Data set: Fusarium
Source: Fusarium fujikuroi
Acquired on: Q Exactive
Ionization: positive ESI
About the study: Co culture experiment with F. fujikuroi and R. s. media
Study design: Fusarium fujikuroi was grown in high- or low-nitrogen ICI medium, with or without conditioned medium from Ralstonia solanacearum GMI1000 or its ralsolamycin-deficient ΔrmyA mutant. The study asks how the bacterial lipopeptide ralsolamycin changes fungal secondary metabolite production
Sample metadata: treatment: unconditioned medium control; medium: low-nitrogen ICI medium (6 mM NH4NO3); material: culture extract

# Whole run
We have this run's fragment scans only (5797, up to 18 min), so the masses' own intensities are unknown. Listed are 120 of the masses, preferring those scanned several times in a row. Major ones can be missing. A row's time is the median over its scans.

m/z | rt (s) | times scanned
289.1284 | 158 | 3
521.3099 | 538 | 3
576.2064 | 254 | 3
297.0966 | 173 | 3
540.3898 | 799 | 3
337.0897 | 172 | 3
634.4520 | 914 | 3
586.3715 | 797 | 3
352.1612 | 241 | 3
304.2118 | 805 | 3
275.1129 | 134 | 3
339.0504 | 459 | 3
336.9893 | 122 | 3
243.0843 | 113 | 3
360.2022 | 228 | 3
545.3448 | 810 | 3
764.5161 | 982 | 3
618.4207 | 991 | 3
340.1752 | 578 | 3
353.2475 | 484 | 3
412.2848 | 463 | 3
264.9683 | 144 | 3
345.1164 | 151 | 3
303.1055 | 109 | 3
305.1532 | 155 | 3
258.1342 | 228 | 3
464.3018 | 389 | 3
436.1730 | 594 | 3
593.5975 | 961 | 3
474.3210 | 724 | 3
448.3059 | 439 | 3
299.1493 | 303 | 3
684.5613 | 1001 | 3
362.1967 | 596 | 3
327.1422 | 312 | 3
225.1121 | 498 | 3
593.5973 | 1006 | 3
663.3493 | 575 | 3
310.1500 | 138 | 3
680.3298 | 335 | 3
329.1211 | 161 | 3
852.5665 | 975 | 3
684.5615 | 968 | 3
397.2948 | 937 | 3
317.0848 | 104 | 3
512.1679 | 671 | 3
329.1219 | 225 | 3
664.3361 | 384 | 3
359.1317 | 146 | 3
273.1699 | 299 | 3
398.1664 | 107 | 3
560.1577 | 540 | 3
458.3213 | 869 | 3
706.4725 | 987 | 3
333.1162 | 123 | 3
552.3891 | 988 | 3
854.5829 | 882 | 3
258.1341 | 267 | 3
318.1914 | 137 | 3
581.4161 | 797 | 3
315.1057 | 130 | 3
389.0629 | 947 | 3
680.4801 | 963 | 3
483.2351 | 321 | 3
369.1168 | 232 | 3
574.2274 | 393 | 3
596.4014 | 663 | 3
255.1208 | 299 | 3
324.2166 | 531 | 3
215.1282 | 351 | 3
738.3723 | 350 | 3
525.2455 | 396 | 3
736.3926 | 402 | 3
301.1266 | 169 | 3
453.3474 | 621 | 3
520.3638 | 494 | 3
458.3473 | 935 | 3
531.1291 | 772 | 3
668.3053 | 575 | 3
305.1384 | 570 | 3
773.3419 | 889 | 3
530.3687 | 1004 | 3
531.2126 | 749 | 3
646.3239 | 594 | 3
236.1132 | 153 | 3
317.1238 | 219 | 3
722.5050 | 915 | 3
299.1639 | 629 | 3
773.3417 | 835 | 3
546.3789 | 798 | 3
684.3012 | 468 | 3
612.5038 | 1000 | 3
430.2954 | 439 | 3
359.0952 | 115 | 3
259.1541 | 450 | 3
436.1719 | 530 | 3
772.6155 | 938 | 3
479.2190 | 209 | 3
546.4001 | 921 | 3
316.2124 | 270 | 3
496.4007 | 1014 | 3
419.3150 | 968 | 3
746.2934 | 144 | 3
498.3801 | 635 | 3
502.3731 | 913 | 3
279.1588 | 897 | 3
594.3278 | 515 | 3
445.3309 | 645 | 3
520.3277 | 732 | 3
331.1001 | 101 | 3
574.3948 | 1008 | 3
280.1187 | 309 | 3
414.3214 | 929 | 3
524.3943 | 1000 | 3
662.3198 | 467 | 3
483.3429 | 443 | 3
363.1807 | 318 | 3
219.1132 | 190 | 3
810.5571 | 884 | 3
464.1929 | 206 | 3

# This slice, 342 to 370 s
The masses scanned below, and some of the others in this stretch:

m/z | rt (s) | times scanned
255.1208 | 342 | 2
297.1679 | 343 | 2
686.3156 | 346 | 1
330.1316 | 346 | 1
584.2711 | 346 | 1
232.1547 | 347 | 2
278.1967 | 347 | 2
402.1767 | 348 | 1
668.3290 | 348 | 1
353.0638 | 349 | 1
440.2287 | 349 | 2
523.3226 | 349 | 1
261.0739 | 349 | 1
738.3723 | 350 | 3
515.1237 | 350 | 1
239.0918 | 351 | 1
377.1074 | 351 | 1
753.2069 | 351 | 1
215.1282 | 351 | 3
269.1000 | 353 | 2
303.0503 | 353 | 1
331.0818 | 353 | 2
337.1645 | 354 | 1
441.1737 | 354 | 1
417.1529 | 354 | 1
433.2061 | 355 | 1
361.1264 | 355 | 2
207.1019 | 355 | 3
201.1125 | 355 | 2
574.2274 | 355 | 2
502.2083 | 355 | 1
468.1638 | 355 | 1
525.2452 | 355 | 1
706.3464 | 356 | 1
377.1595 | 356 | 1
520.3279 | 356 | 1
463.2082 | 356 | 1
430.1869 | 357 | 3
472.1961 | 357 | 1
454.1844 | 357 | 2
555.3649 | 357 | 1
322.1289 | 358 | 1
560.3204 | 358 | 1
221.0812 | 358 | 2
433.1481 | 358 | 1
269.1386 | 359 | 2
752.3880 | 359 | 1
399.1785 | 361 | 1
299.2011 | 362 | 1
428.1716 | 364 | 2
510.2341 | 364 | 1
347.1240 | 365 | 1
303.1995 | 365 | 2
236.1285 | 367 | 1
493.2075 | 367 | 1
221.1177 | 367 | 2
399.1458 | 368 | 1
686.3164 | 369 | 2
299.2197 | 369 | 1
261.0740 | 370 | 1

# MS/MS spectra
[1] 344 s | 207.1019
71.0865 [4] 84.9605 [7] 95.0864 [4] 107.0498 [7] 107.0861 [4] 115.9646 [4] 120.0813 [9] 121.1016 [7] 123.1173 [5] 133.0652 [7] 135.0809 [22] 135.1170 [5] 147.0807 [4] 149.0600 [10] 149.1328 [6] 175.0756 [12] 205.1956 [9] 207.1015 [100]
The ion is best explained as C12H15O3+.
Annotated peaks: 207.1015: C12H15O3+ precursor | 175.0756: C11H11O2+ (loss of CH4O) | 149.0600: C9H9O2+ (loss of C3H6O) | 147.0807: C10H11O+ (loss of C2H4O2) | 135.1170: C10H15+ (loss of C2O3) | 135.0809: C9H11O+ (loss of C3H4O2) | 133.0652: C9H9O+ (loss of C3H6O2) | 123.1173: C9H15+ (loss of C3O3) | 121.1016: C9H13+ (loss of C3H2O3) | 107.0861: C8H11+ | 107.0498: C7H7O+ | 95.0864: C7H11+ | 71.0865: C5H11+

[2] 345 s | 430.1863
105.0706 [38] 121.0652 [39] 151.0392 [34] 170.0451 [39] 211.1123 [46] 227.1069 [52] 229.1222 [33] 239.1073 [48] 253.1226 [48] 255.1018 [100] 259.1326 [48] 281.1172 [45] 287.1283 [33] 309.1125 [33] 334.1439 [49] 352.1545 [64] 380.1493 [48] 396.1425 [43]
Reads as calcium adduct ion (CaC16H37NO7Cl+). Estimated probability 0.64.

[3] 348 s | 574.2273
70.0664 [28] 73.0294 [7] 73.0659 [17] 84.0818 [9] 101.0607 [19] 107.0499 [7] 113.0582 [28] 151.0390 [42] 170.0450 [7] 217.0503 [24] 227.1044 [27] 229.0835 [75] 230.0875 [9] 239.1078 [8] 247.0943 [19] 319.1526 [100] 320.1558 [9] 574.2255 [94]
Low-mass fragments fit 107.0499 C7H7O+, 101.0607 C5H9O2+, 84.0818 C5H10N+, 73.0659 C4H9O+, 73.0294 C3H5O2+.

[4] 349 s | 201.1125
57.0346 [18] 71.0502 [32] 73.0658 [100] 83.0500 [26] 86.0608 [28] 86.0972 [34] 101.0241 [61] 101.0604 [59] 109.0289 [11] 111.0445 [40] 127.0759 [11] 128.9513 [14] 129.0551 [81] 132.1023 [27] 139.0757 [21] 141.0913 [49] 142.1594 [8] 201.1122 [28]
The ion at 101.0604 would be the monomer if this is a proton-bound dimer. Mass differences fit C2H4O2 to 141.0913. Low-mass fragments fit 101.0604 C5H9O2+, 101.0241 C4H5O3+, 83.0500 C5H7O+, 73.0658 C4H9O+, 71.0502 C4H7O+, 57.0346 C3H5O+.

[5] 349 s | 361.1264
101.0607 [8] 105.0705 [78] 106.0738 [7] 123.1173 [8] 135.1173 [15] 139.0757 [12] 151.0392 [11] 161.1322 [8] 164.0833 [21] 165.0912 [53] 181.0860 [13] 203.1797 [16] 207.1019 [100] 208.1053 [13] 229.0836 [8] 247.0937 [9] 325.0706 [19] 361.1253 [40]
Low-mass fragments fit 161.1322 C12H17+, 135.1173 C10H15+, 123.1173 C9H15+, 105.0705 C8H9+, 101.0607 C5H9O2+.

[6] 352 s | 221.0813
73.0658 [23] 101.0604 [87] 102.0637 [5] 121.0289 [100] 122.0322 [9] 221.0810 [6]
Likely formula C12H12O4 ([M+H]+, ion C12H13O4+). This scan alone may not settle the call. Estimated probability 0.71.
Annotated peaks: 221.0810: C12H13O4+ precursor | 121.0289: C7H5O2+ | 101.0604: C5H9O2+ | 73.0658: C4H9O+

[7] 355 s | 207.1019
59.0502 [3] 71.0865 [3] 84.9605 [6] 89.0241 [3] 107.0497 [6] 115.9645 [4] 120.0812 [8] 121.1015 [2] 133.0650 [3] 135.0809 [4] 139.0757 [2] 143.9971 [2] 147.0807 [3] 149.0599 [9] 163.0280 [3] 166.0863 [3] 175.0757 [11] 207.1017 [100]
Mass differences fit CH4O to 175.0757, C2H4O2 to 147.0807, C3H2O3 to 121.1015. Low-mass fragments fit 121.1015 C9H13+, 107.0497 C7H7O+, 89.0241 C3H5O3+, 71.0865 C5H11+, 59.0502 C3H7O+.

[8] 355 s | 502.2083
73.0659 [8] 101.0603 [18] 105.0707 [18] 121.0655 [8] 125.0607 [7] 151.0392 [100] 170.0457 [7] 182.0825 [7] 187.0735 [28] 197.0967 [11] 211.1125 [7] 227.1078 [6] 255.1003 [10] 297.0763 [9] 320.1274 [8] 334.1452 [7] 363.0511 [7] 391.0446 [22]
Low-mass fragments fit 125.0607 C7H9O2+, 121.0655 C8H9O+, 105.0707 C8H9+, 101.0603 C5H9O2+, 73.0659 C4H9O+.

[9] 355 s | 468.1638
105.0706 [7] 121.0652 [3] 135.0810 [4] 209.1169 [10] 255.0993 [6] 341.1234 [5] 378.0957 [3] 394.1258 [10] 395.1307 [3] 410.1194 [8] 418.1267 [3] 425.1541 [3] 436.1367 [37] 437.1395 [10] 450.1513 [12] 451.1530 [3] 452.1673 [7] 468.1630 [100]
Best ion formula, uncertain: C23H27NNaO8+. This ion alone may not settle the call. Estimated probability 0.68.
Annotated peaks: 468.1630: C23H27NNaO8+ precursor | 450.1513: C23H25NNaO7+ (loss of H2O) | 436.1367: C22H23NNaO7+ (loss of CH4O) | 394.1258: C20H21NNaO6+ (loss of C3H6O2) | 378.0957: C19H17NNaO6+ (loss of C4H10O2) | 255.0993: C14H16NaO3+ | 209.1169: C12H17O3+ | 135.0810: C9H11O+ | 121.0652: C8H9O+ | 105.0706: C8H9+

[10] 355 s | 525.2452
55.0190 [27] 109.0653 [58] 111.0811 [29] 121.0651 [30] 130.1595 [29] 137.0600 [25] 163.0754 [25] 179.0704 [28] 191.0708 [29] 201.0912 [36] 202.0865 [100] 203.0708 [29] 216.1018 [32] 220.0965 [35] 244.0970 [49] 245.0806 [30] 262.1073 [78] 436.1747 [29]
Low-mass fragments fit 130.1595 C8H20N+, 111.0811 C7H11O+, 109.0653 C7H9O+.

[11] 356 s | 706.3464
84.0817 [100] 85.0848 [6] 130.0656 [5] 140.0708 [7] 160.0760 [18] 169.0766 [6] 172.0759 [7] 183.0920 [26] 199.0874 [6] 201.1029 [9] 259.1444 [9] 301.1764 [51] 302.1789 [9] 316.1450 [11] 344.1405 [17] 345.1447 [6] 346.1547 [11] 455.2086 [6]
Low-mass fragments fit 130.0656 C9H8N+, 84.0817 C5H10N+. Often a marker: 84.0817 (lysine or pipecolate immonium); isomers are possible.

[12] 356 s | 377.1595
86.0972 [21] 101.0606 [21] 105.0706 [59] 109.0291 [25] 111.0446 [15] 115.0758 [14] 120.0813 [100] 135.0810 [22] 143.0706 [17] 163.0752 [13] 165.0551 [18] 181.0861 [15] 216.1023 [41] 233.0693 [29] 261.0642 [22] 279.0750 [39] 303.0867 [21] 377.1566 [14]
Low-mass fragments fit 120.0813 C8H10N+, 111.0446 C6H7O2+, 109.0291 C6H5O2+, 105.0706 C8H9+, 101.0606 C5H9O2+, 86.0972 C5H12N+. Often a marker: 120.0813 (phenylalanine immonium), 86.0972 (leucine or isoleucine immonium); isomers are possible.

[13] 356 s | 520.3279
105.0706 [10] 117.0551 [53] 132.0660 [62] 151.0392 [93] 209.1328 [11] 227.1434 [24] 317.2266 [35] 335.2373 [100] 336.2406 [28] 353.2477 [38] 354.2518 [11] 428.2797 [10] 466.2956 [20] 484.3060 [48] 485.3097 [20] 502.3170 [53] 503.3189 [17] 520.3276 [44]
Best ion formula, uncertain: C29H46NO7+. This ion alone may not settle the call. Estimated probability 0.63.
Annotated peaks: 520.3276: C29H46NO7+ precursor | 502.3170: C29H44NO6+ (loss of H2O) | 484.3060: C29H42NO5+ (loss of 2 H2O) | 466.2956: C29H40NO4+ (loss of 3 H2O) | 428.2797: C26H38NO4+ (loss of C3H8O3) | 353.2477: C24H33O2+ | 227.1434: C16H19O+ | 209.1328: C16H17+ | 151.0392: C8H7O3+ | 132.0660: C5H10NO3+ | 117.0551: C5H9O3+ | 105.0706: C8H9+

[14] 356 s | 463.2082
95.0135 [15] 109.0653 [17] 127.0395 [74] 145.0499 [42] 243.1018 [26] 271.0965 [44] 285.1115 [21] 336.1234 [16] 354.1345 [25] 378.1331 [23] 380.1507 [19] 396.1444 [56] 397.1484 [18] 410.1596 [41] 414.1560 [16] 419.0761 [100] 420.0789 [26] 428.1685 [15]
Best ion formula, uncertain: C23H31N2O8+. This ion alone may not settle the call. Estimated probability 0.59.
Annotated peaks: 414.1560: C22H24NO7+ | 410.1596: C23H24NO6+ (loss of 2 H2O + NH3) | 396.1444: C22H22NO6+ | 380.1507: C22H22NO5+ | 378.1331: C22H20NO5+ | 354.1345: C20H20NO5+ | 336.1234: C20H18NO4+ | 285.1115: C17H17O4+ | 271.0965: C16H15O4+ | 243.1018: C15H15O3+ | 145.0499: C6H9O4+ | 127.0395: C6H7O3+ | 109.0653: C7H9O+ | 95.0135: C5H3O2+

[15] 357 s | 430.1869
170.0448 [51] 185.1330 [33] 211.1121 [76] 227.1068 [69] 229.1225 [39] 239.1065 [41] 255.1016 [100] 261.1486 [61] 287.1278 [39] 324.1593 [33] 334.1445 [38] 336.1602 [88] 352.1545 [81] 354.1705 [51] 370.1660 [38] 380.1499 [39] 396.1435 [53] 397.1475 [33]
Reads as calcium adduct ion (CaC16H37NO7Cl+). Estimated probability 0.64.

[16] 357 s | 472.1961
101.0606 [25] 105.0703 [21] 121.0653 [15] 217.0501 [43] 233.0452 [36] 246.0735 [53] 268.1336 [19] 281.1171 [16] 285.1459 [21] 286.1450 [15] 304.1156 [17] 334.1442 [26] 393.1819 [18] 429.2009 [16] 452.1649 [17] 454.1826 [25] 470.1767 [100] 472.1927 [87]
Low-mass fragments fit 105.0703 C8H9+, 101.0606 C5H9O2+.

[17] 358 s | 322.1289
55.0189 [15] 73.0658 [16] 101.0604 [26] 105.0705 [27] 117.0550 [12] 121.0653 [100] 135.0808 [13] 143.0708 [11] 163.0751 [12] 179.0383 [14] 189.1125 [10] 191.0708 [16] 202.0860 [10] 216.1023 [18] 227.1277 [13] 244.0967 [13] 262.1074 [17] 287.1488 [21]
Tentative formulas, best first: C16H20NO6+ 0.71. Assuming C16H20NO6+: fragments: 262.1074 C14H16NO4+, 244.0967 C14H14NO3+, 216.1023 C13H14NO2+, 202.0860 C12H12NO2+, 191.0708 C11H11O3+, 163.0751 C10H11O2+, 143.0708 C7H11O3+, 135.0808 C9H11O+, 121.0653 C8H9O+, 117.0550 C5H9O3+, 105.0705 C8H9+, 101.0604 C5H9O2+, 73.0658 C4H9O+, 55.0189 C3H3O+.

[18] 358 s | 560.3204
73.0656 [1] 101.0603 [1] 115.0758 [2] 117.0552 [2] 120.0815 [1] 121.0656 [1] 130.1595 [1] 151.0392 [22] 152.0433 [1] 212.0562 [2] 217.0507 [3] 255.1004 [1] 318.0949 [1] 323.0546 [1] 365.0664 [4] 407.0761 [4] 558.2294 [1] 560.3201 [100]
Likely formula C29H47NO8 ([M+Na]+, ion C29H47NNaO8+). Estimated probability 0.89. Likely class: Steroids and steroid derivatives. This ion alone may not settle the call.
Annotated peaks: 560.3201: C29H47NNaO8+ precursor | 318.0949: C14H17NNaO6+ | 255.1004: C14H16NaO3+ | 217.0507: C12H9O4+ | 212.0562: C9H10NO5+ | 151.0392: C8H7O3+ | 130.1595: C8H20N+ | 121.0656: C8H9O+ | 120.0815: C8H10N+ | 117.0552: C5H9O3+ | 115.0758: C6H11O2+ | 101.0603: C5H9O2+ | 73.0656: C4H9O+

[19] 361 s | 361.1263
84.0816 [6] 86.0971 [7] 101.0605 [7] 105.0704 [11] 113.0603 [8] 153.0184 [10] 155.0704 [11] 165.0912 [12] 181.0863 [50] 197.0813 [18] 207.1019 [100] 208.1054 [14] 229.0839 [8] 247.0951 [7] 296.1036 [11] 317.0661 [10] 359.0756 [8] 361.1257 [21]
Low-mass fragments fit 113.0603 C6H9O2+, 105.0704 C8H9+, 101.0605 C5H9O2+, 86.0971 C5H12N+, 84.0816 C5H10N+.

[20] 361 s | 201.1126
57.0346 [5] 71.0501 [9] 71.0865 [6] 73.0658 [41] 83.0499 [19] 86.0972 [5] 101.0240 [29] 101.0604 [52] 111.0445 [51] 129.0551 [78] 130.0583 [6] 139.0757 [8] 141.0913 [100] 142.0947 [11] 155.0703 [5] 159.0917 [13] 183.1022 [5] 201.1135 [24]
Composition C10H17O4+; not identified further. Estimated probability 0.97.
Annotated peaks: 201.1135: C10H17O4+ precursor | 183.1022: C10H15O3+ (loss of H2O) | 155.0703: C8H11O3+ (loss of C2H6O) | 141.0913: C8H13O2+ (loss of C2H4O2) | 139.0757: C8H11O2+ (loss of C2H6O2) | 129.0551: C6H9O3+ (loss of C4H8O) | 111.0445: C6H7O2+ (loss of C4H10O2) | 101.0604: C5H9O2+ | 101.0240: C4H5O3+ | 83.0499: C5H7O+ | 73.0658: C4H9O+ | 71.0865: C5H11+ | 71.0501: C4H7O+ | 57.0346: C3H5O+

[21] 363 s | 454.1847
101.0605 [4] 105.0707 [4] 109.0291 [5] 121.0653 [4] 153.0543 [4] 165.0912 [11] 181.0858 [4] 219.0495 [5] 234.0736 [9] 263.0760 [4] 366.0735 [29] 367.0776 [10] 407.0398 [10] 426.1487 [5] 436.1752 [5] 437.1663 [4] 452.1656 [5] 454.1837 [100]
Mass differences fit H2O to 436.1752. Low-mass fragments fit 109.0291 C6H5O2+, 105.0707 C8H9+, 101.0605 C5H9O2+.

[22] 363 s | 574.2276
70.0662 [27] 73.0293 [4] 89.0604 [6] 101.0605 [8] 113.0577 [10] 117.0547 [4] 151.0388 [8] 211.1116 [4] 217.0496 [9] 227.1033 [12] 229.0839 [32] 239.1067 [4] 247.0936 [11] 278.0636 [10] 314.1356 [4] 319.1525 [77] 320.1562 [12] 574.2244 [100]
Low-mass fragments fit 117.0547 C5H9O3+, 101.0605 C5H9O2+, 89.0604 C4H9O2+, 70.0662 C4H8N+. Often a marker: 70.0662 (proline immonium); isomers are possible.

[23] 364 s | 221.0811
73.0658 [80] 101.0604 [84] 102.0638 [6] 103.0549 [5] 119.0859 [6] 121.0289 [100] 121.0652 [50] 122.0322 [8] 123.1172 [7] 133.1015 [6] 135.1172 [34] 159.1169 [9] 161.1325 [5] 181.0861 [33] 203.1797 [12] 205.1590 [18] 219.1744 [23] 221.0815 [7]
Likely formula C12H12O4 ([M+H]+, ion C12H13O4+). Estimated probability 0.81.
Annotated peaks: 221.0815: C12H13O4+ precursor | 133.1015: C10H13+ (loss of C2O4) | 121.0652: C8H9O+ | 121.0289: C7H5O2+ | 119.0859: C9H11+ | 103.0549: C8H7+ | 101.0604: C5H9O2+ | 73.0658: C4H9O+

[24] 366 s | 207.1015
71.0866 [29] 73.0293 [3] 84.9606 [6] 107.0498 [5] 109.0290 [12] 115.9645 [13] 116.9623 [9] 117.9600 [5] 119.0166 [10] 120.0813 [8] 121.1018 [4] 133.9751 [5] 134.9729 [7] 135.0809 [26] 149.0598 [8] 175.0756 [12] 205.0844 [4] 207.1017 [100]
Mass differences fit CH4O to 175.0756, C3H2O3 to 121.1018. Low-mass fragments fit 121.1018 C9H13+, 109.0290 C6H5O2+, 107.0498 C7H7O+, 73.0293 C3H5O2+, 71.0866 C5H11+.

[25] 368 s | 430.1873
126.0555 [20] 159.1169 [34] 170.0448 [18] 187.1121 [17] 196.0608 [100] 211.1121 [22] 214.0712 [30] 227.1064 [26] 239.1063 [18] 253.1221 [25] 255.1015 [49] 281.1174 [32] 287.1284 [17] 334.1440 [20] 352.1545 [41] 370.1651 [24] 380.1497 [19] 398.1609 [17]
Reads as calcium adduct ion (CaC16H37NO7Cl+). Estimated probability 0.64.

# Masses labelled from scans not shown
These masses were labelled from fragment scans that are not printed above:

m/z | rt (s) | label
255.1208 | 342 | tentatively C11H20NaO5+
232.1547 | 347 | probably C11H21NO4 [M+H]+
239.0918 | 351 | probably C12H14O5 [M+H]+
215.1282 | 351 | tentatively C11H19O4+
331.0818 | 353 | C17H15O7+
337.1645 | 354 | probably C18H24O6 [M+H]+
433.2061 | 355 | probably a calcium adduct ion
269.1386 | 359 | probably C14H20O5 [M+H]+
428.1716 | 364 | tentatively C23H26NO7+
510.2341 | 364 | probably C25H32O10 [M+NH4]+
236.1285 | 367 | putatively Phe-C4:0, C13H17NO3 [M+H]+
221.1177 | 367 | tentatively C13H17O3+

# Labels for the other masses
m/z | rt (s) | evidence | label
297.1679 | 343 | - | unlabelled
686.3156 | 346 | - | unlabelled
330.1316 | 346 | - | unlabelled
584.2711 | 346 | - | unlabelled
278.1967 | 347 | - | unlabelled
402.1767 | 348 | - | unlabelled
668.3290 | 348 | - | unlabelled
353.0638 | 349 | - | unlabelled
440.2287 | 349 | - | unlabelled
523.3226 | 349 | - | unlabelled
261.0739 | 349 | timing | probably [M+Na]+ of the molecule that gives 239.0918 (C12H14O5)
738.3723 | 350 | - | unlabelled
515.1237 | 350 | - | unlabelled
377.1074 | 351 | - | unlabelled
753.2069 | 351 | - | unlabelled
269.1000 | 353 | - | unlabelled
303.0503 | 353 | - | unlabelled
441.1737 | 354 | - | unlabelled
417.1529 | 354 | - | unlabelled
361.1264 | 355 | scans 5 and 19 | unlabelled
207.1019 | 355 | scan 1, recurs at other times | C12H15O3+ (perhaps background, or a peak's tail)
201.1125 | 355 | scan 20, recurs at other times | C10H17O4+ (perhaps background, or a peak's tail)
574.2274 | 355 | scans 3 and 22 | unlabelled
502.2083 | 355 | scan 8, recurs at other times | unlabelled (perhaps background, or a peak's tail)
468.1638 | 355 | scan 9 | tentatively C23H27NNaO8+
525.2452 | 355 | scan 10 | unlabelled
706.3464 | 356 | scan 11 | unlabelled
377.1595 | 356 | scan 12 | unlabelled
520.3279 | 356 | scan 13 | tentatively C29H46NO7+
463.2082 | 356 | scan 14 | tentatively C23H31N2O8+
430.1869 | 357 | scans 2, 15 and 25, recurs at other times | probably a calcium adduct ion (perhaps background, or a peak's tail)
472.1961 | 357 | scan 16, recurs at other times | unlabelled (perhaps background, or a peak's tail)
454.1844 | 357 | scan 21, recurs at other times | unlabelled (perhaps background, or a peak's tail)
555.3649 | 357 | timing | probably [M+NH4]+ of the molecule that gives 560.3204 (C29H47NO8)
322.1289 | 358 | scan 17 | unlabelled
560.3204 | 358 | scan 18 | probably C29H47NO8 [M+Na]+
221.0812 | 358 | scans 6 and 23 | probably C12H12O4 [M+H]+
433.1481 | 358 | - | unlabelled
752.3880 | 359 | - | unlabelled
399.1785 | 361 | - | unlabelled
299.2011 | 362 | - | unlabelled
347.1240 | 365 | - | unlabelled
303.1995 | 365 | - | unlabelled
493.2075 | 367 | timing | probably [M+H]+ of the molecule that gives 510.2341 (C25H32O10)
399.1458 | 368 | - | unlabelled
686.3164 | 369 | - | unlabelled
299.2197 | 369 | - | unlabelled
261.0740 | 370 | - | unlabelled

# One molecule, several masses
- At 351 s, 2 masses probably come from one molecule, C12H14O5: 239.0918 [M+H]+ and 261.0739 [M+Na]+.
- At 358 s, 2 masses probably come from one molecule, C29H47NO8: 560.3204 [M+Na]+ and 555.3649 [M+NH4]+.
- At 364 s, 2 masses probably come from one molecule, C25H32O10: 510.2341 [M+NH4]+ and 493.2075 [M+H]+.